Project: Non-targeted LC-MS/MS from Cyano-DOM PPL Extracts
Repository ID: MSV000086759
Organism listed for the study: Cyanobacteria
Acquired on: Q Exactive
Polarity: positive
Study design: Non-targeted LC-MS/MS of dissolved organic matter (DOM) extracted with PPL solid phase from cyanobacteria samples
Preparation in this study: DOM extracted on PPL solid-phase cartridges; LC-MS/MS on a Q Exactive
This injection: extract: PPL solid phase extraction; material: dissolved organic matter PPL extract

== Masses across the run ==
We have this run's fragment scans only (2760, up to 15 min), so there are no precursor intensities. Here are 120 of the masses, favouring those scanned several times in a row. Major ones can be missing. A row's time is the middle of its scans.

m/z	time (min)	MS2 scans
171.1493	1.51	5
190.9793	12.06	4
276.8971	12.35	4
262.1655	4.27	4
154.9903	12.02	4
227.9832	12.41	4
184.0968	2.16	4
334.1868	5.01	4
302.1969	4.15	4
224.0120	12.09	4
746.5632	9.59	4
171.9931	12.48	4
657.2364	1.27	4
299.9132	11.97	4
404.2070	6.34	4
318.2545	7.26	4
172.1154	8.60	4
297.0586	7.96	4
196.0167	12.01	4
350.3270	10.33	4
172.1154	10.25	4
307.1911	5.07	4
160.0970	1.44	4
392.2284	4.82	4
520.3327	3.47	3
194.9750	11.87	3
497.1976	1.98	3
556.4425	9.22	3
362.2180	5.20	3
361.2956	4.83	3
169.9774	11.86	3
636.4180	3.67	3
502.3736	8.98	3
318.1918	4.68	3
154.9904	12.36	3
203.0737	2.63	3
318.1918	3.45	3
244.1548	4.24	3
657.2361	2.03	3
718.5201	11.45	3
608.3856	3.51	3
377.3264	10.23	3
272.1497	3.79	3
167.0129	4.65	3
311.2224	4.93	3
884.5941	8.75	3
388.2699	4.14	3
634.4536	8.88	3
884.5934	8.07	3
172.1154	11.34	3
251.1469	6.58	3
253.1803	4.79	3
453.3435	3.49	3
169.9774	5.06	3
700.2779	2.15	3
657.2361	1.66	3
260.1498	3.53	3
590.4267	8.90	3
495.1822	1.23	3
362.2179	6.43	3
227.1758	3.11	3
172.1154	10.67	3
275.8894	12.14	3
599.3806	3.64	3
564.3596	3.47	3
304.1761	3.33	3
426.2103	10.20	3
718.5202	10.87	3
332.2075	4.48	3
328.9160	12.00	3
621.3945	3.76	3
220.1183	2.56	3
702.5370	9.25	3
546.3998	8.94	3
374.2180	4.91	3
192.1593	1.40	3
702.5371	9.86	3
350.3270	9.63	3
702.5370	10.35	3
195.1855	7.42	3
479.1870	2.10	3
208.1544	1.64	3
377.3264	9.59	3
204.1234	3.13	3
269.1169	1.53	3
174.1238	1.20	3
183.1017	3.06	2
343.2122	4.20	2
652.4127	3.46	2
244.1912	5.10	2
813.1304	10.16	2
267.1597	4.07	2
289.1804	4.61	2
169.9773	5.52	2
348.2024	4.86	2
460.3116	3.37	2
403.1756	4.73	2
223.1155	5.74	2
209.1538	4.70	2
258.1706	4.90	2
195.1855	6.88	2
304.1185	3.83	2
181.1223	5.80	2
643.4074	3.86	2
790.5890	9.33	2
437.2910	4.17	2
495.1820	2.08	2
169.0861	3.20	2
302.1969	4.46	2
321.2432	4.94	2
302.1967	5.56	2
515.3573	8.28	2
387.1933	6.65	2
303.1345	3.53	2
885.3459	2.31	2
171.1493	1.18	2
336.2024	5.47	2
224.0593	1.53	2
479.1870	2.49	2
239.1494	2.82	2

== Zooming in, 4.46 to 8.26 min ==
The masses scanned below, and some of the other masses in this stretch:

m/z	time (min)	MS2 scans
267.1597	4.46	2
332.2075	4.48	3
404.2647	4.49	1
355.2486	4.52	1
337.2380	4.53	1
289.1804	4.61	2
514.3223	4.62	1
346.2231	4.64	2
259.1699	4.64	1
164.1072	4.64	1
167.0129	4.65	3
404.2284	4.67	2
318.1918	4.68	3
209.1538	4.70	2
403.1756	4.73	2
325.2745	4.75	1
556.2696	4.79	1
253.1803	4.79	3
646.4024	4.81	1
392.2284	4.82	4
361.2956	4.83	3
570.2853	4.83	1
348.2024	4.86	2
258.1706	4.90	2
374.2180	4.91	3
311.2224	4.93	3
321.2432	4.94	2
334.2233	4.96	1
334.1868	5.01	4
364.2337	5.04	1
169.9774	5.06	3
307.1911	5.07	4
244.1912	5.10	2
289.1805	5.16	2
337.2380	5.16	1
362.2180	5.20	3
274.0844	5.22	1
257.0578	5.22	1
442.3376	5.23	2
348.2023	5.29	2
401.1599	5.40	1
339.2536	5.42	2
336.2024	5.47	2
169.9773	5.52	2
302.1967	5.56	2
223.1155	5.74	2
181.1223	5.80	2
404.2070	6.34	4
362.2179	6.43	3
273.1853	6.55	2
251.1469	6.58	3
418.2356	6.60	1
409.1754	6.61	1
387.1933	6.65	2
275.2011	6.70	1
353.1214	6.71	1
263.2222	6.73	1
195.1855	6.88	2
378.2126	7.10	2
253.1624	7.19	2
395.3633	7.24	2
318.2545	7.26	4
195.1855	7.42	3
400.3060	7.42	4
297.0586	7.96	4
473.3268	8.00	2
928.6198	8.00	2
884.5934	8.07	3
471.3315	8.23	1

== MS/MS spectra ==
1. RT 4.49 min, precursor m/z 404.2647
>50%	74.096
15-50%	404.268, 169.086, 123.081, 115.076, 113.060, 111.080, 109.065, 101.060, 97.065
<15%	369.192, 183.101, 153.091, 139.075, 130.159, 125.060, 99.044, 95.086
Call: Tentative composition C20H38NO7+. Confidence 0.83.
Peak assignments: m/z 404.268 precursor | m/z 183.101 C10H15O3+ | m/z 169.086 C9H13O3+ | m/z 153.091 C9H13O2+ | m/z 139.075 C8H11O2+ | m/z 125.060 C7H9O2+ | m/z 123.081 C8H11O+ | m/z 115.076 C6H11O2+ | m/z 113.060 C6H9O2+ | m/z 111.080 C7H11O+ | m/z 109.065 C7H9O+ | m/z 101.060 C5H9O2+ | m/z 99.044 C5H7O2+ | m/z 97.065 C6H9O+ | m/z 95.086 C7H11+

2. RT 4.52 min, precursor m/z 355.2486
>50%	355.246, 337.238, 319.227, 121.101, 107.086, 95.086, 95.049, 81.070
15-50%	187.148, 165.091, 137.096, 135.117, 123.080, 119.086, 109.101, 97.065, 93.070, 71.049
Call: Composition C20H35O5+; not identified further. Confidence 1.00.
Peak assignments: m/z 355.246 precursor | m/z 337.238 C20H33O4+ | m/z 319.227 C20H31O3+ | m/z 187.148 C14H19+ | m/z 165.091 C10H13O2+ | m/z 137.096 C9H13O+ | m/z 135.117 C10H15+ | m/z 123.080 C8H11O+ | m/z 121.101 C9H13+ | m/z 119.086 C9H11+ | m/z 109.101 C8H13+ | m/z 107.086 C8H11+ | m/z 97.065 C6H9O+ | m/z 95.086 C7H11+ | m/z 95.049 C6H7O+ | m/z 93.070 C7H9+ | m/z 81.070 C6H9+ | m/z 71.049 C4H7O+

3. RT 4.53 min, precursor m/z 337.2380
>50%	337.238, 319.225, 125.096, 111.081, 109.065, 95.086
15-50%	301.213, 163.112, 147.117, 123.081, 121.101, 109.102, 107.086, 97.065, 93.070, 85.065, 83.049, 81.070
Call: Composition C20H33O4+; not identified further. Confidence 1.00.
Peak assignments: m/z 337.238 precursor | m/z 319.225 C20H31O3+ | m/z 163.112 C11H15O+ | m/z 147.117 C11H15+ | m/z 125.096 C8H13O+ | m/z 123.081 C8H11O+ | m/z 121.101 C9H13+ | m/z 111.081 C7H11O+ | m/z 109.102 C8H13+ | m/z 109.065 C7H9O+ | m/z 107.086 C8H11+ | m/z 97.065 C6H9O+ | m/z 95.086 C7H11+ | m/z 93.070 C7H9+ | m/z 85.065 C5H9O+ | m/z 83.049 C5H7O+ | m/z 81.070 C6H9+

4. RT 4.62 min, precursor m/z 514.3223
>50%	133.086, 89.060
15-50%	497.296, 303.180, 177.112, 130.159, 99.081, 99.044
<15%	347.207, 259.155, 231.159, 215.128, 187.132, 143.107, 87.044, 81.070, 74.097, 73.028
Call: Composition C23H48NO11+; not identified further. Confidence 0.99.
Peak assignments: m/z 497.296 C23H45O11+ | m/z 259.155 C13H23O5+ | m/z 231.159 C12H23O4+ | m/z 215.128 C11H19O4+ | m/z 187.132 C10H19O3+ | m/z 177.112 C8H17O4+ | m/z 143.107 C8H15O2+ | m/z 133.086 C6H13O3+ | m/z 99.081 C6H11O+ | m/z 99.044 C5H7O2+ | m/z 89.060 C4H9O2+ | m/z 87.044 C4H7O2+ | m/z 81.070 C6H9+ | m/z 73.028 C3H5O2+

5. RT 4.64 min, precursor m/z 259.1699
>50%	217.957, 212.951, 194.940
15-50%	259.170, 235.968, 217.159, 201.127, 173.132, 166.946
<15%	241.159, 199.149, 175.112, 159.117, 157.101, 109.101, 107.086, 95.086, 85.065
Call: Tentative composition C17H23O2+. Much of the strong signal is not assigned to this ion.

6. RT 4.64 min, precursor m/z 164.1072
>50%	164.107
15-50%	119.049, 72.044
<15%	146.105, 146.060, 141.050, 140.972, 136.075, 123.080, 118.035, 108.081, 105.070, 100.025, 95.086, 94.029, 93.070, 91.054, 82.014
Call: Ion C10H14NO+, likely [M+H]+ of C10H13NO; structure open. Confidence 0.96.
Chance of each structure for C10H13NO [M+H]+: N,N,4-trimethylbenzamide, Cc1ccc(C(=O)N(C)C)cc1: 0.09 | n,n,3-trimethylbenzamide, Cc1cccc(C(=O)N(C)C)c1: 0.08 | N,N-dimethylcyclohepta-2,4,6-triene-1-carboxamide, CN(C)C(=O)C1C=CC=CC=C1: 0.04 | other: 0.79
Peak assignments: m/z 164.107 precursor | m/z 136.075 C8H10NO+ | m/z 123.080 C8H11O+ | m/z 119.049 C8H7O+ | m/z 93.070 C7H9+ | m/z 91.054 C7H7+ | m/z 72.044 C3H6NO+

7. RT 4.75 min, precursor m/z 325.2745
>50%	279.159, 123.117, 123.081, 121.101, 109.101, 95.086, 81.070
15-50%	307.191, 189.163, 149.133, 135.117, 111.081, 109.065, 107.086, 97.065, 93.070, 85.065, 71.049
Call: Composition C20H37O3+; not identified further. Confidence 0.99.
Peak assignments: m/z 149.133 C11H17+ | m/z 135.117 C10H15+ | m/z 123.117 C9H15+ | m/z 123.081 C8H11O+ | m/z 121.101 C9H13+ | m/z 111.081 C7H11O+ | m/z 109.101 C8H13+ | m/z 109.065 C7H9O+ | m/z 107.086 C8H11+ | m/z 97.065 C6H9O+ | m/z 95.086 C7H11+ | m/z 93.070 C7H9+ | m/z 85.065 C5H9O+ | m/z 81.070 C6H9+ | m/z 71.049 C4H7O+

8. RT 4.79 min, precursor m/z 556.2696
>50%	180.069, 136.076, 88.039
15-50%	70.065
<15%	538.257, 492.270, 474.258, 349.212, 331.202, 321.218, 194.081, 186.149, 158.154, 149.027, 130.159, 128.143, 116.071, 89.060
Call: Ion C26H42N3O8S+, likely [M+H]+ of C26H41N3O8S; structure open. Confidence 0.99. Likely class: Peptidomimetics.
Chance of each structure for C26H41N3O8S [M+H]+: CCCCCCCC(NC=O)C(O)C(=O)NC(Cc1ccc(O)cc1)C(=O)N(C)C(CC[S+](C)[O-])C(=O)O (in silico): 0.14 | other: 0.86
Peak assignments: m/z 538.257 C26H40N3O7S+ | m/z 349.212 C19H29N2O4+ | m/z 321.218 C18H29N2O3+ | m/z 186.149 C10H20NO2+ | m/z 180.069 C6H14NO3S+ | m/z 136.076 C8H10NO+ | m/z 130.159 C8H20N+ | m/z 128.143 C8H18N+ | m/z 116.071 C5H10NO2+ | m/z 88.039 C3H6NO2+ | m/z 70.065 C4H8N+

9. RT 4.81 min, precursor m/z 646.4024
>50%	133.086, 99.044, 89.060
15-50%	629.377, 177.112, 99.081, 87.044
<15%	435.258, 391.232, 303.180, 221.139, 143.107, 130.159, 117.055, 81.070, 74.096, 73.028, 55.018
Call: Ion C29H60NO14+, likely [M+NH4]+ of C29H56O14; structure open. Confidence 0.97. Likely class: Carboxylic acids and derivatives.
Chance of each structure for C29H56O14 [M+NH4]+: C#CCOCCOCCOCCOCCOCCOCCOCCOCCOCCOCCOCCOCCOCCO: 0.21 | other: 0.79
Peak assignments: m/z 629.377 C29H57O14+ | m/z 303.180 C15H27O6+ | m/z 221.139 C10H21O5+ | m/z 177.112 C8H17O4+ | m/z 143.107 C8H15O2+ | m/z 133.086 C6H13O3+ | m/z 117.055 C5H9O3+ | m/z 99.081 C6H11O+ | m/z 99.044 C5H7O2+ | m/z 89.060 C4H9O2+ | m/z 87.044 C4H7O2+ | m/z 81.070 C6H9+ | m/z 73.028 C3H5O2+ | m/z 55.018 C3H3O+

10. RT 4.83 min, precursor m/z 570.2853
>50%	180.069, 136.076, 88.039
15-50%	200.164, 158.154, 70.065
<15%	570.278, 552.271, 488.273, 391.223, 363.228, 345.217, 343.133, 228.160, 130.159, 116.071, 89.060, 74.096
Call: Ion C27H44N3O8S+, likely [M+H]+ of C27H43N3O8S; structure open. Confidence 0.97.
Peak assignments: m/z 552.271 C27H42N3O7S+ | m/z 363.228 C20H31N2O4+ | m/z 343.133 C15H23N2O5S+ | m/z 228.160 C12H22NO3+ | m/z 200.164 C11H22NO2+ | m/z 180.069 C6H14NO3S+ | m/z 158.154 C9H20NO+ | m/z 136.076 C8H10NO+ | m/z 130.159 C8H20N+ | m/z 116.071 C5H10NO2+ | m/z 88.039 C3H6NO2+ | m/z 74.096 C4H12N+ | m/z 70.065 C4H8N+

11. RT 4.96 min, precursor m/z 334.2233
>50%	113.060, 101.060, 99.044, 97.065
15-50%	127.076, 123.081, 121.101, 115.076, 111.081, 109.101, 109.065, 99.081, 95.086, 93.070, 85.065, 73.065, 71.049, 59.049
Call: Ion C16H32NO6+, likely [M+NH4]+ of C16H28O6; structure open. Confidence 0.95.
Peak assignments: m/z 127.076 C7H11O2+ | m/z 123.081 C8H11O+ | m/z 121.101 C9H13+ | m/z 115.076 C6H11O2+ | m/z 113.060 C6H9O2+ | m/z 111.081 C7H11O+ | m/z 109.101 C8H13+ | m/z 109.065 C7H9O+ | m/z 101.060 C5H9O2+ | m/z 99.081 C6H11O+ | m/z 99.044 C5H7O2+ | m/z 97.065 C6H9O+ | m/z 95.086 C7H11+ | m/z 93.070 C7H9+ | m/z 85.065 C5H9O+ | m/z 73.065 C4H9O+ | m/z 71.049 C4H7O+ | m/z 59.049 C3H7O+

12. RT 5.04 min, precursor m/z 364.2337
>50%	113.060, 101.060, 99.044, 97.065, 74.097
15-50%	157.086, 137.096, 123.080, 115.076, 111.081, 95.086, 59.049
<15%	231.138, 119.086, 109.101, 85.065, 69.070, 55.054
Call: Composition C17H34NO7+; not identified further. Confidence 0.99.
Peak assignments: m/z 231.138 C15H19O2+ | m/z 157.086 C8H13O3+ | m/z 137.096 C9H13O+ | m/z 123.080 C8H11O+ | m/z 119.086 C9H11+ | m/z 115.076 C6H11O2+ | m/z 113.060 C6H9O2+ | m/z 111.081 C7H11O+ | m/z 109.101 C8H13+ | m/z 101.060 C5H9O2+ | m/z 99.044 C5H7O2+ | m/z 97.065 C6H9O+ | m/z 95.086 C7H11+ | m/z 85.065 C5H9O+ | m/z 69.070 C5H9+ | m/z 59.049 C3H7O+ | m/z 55.054 C4H7+

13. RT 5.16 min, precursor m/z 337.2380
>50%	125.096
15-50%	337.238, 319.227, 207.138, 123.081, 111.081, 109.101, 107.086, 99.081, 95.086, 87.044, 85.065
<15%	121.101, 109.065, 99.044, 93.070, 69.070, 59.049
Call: Composition C20H33O4+; not identified further. Confidence 1.00.
Peak assignments: m/z 337.238 precursor | m/z 319.227 C20H31O3+ | m/z 207.138 C13H19O2+ | m/z 125.096 C8H13O+ | m/z 123.081 C8H11O+ | m/z 121.101 C9H13+ | m/z 111.081 C7H11O+ | m/z 109.101 C8H13+ | m/z 109.065 C7H9O+ | m/z 107.086 C8H11+ | m/z 99.081 C6H11O+ | m/z 99.044 C5H7O2+ | m/z 95.086 C7H11+ | m/z 93.070 C7H9+ | m/z 87.044 C4H7O2+ | m/z 85.065 C5H9O+ | m/z 69.070 C5H9+ | m/z 59.049 C3H7O+

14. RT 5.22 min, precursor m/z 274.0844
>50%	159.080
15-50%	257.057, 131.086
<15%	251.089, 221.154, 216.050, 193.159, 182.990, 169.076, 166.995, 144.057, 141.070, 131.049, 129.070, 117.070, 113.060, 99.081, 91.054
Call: Tentative composition C11H17NO5P+. Confidence 0.63.
Peak assignments: m/z 257.057 C11H14O5P+ | m/z 141.070 C11H9+ | m/z 131.086 C10H11+ | m/z 131.049 C9H7O+

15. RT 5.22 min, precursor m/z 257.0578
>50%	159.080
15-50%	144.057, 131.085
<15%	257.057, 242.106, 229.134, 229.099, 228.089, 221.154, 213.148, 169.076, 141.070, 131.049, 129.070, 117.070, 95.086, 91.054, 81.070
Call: Candidate ion formulas, none certain: C11H14O5P+ 0.29; C12H14ClO4+ 0.19. Losses from the precursor: H3PO4 to 159.080. Small ions: 131.085 C10H11+, 117.070 C9H9+, 91.054 C7H7+.

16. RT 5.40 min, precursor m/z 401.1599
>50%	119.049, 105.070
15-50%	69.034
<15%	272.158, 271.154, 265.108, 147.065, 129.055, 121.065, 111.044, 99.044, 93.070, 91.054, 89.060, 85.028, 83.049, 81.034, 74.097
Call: Ion C22H25O7+, likely [M+H]+ of C22H24O7; structure open. Confidence 0.82.
Chance of each structure for C22H24O7 [M+H]+: Cc1ccc(C(=O)OC2OC3COC(c4ccc(C)cc4)OC3C(O)C2O)cc1: 0.07 | Cc1ccc(C2OC3COC(c4ccc(C=O)cc4)OC3C(C(O)CO)O2)cc1 (in silico): 0.06 | other: 0.87
Peak assignments: m/z 147.065 C6H11O4+ | m/z 129.055 C6H9O3+ | m/z 121.065 C8H9O+ | m/z 119.049 C8H7O+ | m/z 111.044 C6H7O2+ | m/z 105.070 C8H9+ | m/z 91.054 C7H7+ | m/z 85.028 C4H5O2+ | m/z 83.049 C5H7O+ | m/z 69.034 C4H5O+

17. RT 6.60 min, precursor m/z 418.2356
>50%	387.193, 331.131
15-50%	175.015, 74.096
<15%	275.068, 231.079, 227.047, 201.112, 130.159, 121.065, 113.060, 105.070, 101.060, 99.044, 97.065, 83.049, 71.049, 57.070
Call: Candidate ion formulas, none certain: C20H37NO6P+ 0.42. Losses from the precursor: CH5N to 387.193. Small ions: 101.060 C5H9O2+, 74.096 C4H12N+.

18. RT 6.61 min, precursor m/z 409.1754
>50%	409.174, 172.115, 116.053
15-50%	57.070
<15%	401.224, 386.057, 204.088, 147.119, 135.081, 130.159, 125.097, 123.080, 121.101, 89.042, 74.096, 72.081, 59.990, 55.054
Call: Tentative composition C21H26N2NaO5+. Another ion of the same compound would help confirm this.

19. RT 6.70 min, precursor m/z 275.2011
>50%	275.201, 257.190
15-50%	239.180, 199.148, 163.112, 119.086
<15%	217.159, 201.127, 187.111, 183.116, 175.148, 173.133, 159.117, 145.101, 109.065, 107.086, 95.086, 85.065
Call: Tentatively Nandrolone, CC12CCC3C4CCC(=O)C=C4CCC3C1CCC2O (C18H26O2, [M+H]+). Confidence 0.61.
Chance of each structure for C18H26O2 [M+H]+: Nandrolone, CC12CCC3C4CCC(=O)C=C4CCC3C1CCC2O: 0.61 | CC12CCC3C(CCC4CC(=O)CC43C)C1CCC2=O: 0.12 | CC(=O)C=CC=C(C)C=CC12OC1(C)CCCC2(C)C: 0.09 | other: 0.18
Peak assignments: m/z 275.201 precursor | m/z 257.190 C18H25O+ | m/z 239.180 C18H23+ | m/z 217.159 C15H21O+ | m/z 201.127 C14H17O+ | m/z 199.148 C15H19+ | m/z 187.111 C13H15O+ | m/z 175.148 C13H19+ | m/z 173.133 C13H17+ | m/z 163.112 C11H15O+ | m/z 159.117 C12H15+ | m/z 145.101 C11H13+ | m/z 119.086 C9H11+ | m/z 109.065 C7H9O+ | m/z 107.086 C8H11+ | m/z 95.086 C7H11+ | m/z 85.065 C5H9O+

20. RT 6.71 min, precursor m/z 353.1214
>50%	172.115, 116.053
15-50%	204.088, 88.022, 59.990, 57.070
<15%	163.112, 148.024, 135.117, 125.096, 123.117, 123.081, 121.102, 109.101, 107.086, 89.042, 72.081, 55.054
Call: Small ions: 121.102 C9H13+, 109.101 C8H13+, 107.086 C8H11+, 57.070 C4H9+.

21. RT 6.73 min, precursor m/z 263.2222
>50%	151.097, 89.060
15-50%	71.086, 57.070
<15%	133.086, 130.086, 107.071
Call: [M+H]+ of C14H30O4, probably 2-[2-(2-octoxyethoxy)ethoxy]ethanol, CCCCCCCCOCCOCCOCCO. Confidence 0.70. Likely class: Organooxygen compounds.
Chance of each structure for C14H30O4 [M+H]+: 2-[2-(2-octoxyethoxy)ethoxy]ethanol, CCCCCCCCOCCOCCOCCO: 0.70 | 2-[2-[2-(2-ethylhexoxy)ethoxy]ethoxy]ethanol, CCCCC(CC)COCCOCCOCCO: 0.04 | other: 0.26
Peak assignments: m/z 151.097 C6H15O4+ (piece *OCCOCCOCCO) | m/z 107.071 C4H11O3+ (piece *OCCOCCO) | m/z 71.086 C5H11+ (piece *CCCCC) | m/z 57.070 C4H9+ (piece *CCCC)

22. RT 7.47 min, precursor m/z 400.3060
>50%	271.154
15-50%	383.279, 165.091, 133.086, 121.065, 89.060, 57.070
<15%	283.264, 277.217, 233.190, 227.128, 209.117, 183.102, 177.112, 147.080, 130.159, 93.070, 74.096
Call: [M+NH4]+ of C22H38O5, probably Triton X-45(n=4), CC(C)(C)CC(C)(C)c1ccc(OCCOCCOCCOCCO)cc1. Confidence 0.80.
Chance of each structure for C22H38O5 [M+NH4]+: Triton X-45(n=4), CC(C)(C)CC(C)(C)c1ccc(OCCOCCOCCOCCO)cc1: 0.80 | other: 0.20
Peak assignments: m/z 383.279 C22H39O5+ | m/z 271.154 C14H23O5+ (piece *c1ccc(OCCOCCOCCOCCO)cc1) | m/z 209.117 C12H17O3+ | m/z 165.091 C10H13O2+ | m/z 147.080 C10H11O+ | m/z 121.065 C8H9O+ | m/z 57.070 C4H9+ (piece *C(C)(C)C)

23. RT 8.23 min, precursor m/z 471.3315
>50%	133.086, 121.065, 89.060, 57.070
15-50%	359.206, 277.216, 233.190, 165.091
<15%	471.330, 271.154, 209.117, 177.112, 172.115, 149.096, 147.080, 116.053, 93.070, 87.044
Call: [M+H]+ of C26H46O7, probably CC(C)(C)CC(C)(C)c1ccc(OCCOCCOCCOCCOCCOCCO)cc1. Confidence 0.73.
Chance of each structure for C26H46O7 [M+H]+: CC(C)(C)CC(C)(C)c1ccc(OCCOCCOCCOCCOCCOCCO)cc1: 0.73 | other: 0.27
Peak assignments: m/z 471.330 precursor | m/z 359.206 C18H31O7+ (piece *c1ccc(OCCOCCOCCOCCOCCOCCO)cc1) | m/z 277.216 C18H29O2+ (piece *CCOCCOc1ccc(C(C)(C)CC(C)(C)C)cc1) | m/z 233.190 C16H25O+ (piece *CCOc1ccc(C(C)(C)CC(C)(C)C)cc1) | m/z 209.117 C12H17O3+ | m/z 165.091 C10H13O2+ | m/z 147.080 C10H11O+ | m/z 121.065 C8H9O+ | m/z 93.070 C7H9+ | m/z 87.044 C4H7O2+ | m/z 57.070 C4H9+ (piece *C(C)(C)C)

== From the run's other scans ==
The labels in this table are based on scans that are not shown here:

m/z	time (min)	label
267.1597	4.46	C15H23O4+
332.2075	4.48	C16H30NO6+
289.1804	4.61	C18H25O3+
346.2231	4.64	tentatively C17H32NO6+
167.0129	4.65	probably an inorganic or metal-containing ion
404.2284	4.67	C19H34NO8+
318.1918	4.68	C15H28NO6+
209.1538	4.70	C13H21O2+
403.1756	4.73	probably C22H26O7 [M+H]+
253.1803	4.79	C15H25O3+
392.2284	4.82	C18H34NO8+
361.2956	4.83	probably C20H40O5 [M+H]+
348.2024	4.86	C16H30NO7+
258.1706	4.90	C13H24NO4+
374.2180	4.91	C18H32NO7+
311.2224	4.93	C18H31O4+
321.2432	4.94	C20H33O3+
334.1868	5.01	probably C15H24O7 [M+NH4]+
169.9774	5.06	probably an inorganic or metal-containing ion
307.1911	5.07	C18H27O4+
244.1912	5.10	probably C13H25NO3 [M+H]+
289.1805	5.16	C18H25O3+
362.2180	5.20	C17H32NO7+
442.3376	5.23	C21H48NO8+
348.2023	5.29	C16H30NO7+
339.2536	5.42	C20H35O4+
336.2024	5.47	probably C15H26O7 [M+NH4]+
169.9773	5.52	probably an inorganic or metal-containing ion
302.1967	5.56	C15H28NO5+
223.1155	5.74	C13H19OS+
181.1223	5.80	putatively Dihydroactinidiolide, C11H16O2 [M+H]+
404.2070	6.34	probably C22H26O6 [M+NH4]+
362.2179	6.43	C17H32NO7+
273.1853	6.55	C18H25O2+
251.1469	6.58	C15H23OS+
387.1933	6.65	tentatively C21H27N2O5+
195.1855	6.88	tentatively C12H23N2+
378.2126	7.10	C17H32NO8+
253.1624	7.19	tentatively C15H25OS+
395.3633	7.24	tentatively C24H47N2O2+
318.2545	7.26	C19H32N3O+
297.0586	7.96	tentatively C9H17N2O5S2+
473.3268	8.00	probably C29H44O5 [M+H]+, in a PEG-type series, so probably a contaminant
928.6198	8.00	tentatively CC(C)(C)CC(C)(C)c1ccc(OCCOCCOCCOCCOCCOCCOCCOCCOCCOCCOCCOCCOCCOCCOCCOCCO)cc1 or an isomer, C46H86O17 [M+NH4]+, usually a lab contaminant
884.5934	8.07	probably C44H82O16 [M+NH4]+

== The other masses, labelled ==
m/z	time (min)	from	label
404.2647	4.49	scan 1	tentatively C20H38NO7+
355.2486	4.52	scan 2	C20H35O5+
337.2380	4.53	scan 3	C20H33O4+
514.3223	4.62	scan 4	C23H48NO11+, in a PEG-type series, so probably a contaminant
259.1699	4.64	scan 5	tentatively C17H23O2+ (the spectrum may be mixed)
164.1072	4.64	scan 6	probably C10H13NO [M+H]+
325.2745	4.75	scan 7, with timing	probably [M+H-2H2O]+ of the molecule that gives 361.2956 (C20H40O5)
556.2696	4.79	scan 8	probably C26H41N3O8S [M+H]+
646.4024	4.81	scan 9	probably C29H56O14 [M+NH4]+, in a PEG-type series, so probably a contaminant
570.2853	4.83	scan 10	probably C27H43N3O8S [M+H]+
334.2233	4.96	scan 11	probably C16H28O6 [M+NH4]+
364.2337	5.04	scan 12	C17H34NO7+
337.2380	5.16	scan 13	C20H33O4+
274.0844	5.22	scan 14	tentatively C11H17NO5P+
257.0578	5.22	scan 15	not assigned
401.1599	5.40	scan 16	probably C22H24O7 [M+H]+
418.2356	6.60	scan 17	not assigned
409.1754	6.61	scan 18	tentatively C21H26N2NaO5+
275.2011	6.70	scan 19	tentatively Nandrolone, C18H26O2 [M+H]+
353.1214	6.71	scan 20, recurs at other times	not assigned (perhaps background, or a peak's tail)
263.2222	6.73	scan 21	likely 2-[2-(2-octoxyethoxy)ethoxy]ethanol, C14H30O4 [M+H]+, usually a lab contaminant
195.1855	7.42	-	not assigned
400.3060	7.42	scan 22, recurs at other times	likely Triton X-45(n=4), C22H38O5 [M+NH4]+, usually a lab contaminant (perhaps background, or a peak's tail)
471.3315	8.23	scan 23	likely CC(C)(C)CC(C)(C)c1ccc(OCCOCCOCCOCCOCCOCCO)cc1, C26H46O7 [M+H]+, usually a lab contaminant

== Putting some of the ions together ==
- At 4.83 min, 2 masses probably come from one molecule, C20H40O5: 361.2956 [M+H]+ and 325.2745 [M+H-2H2O]+.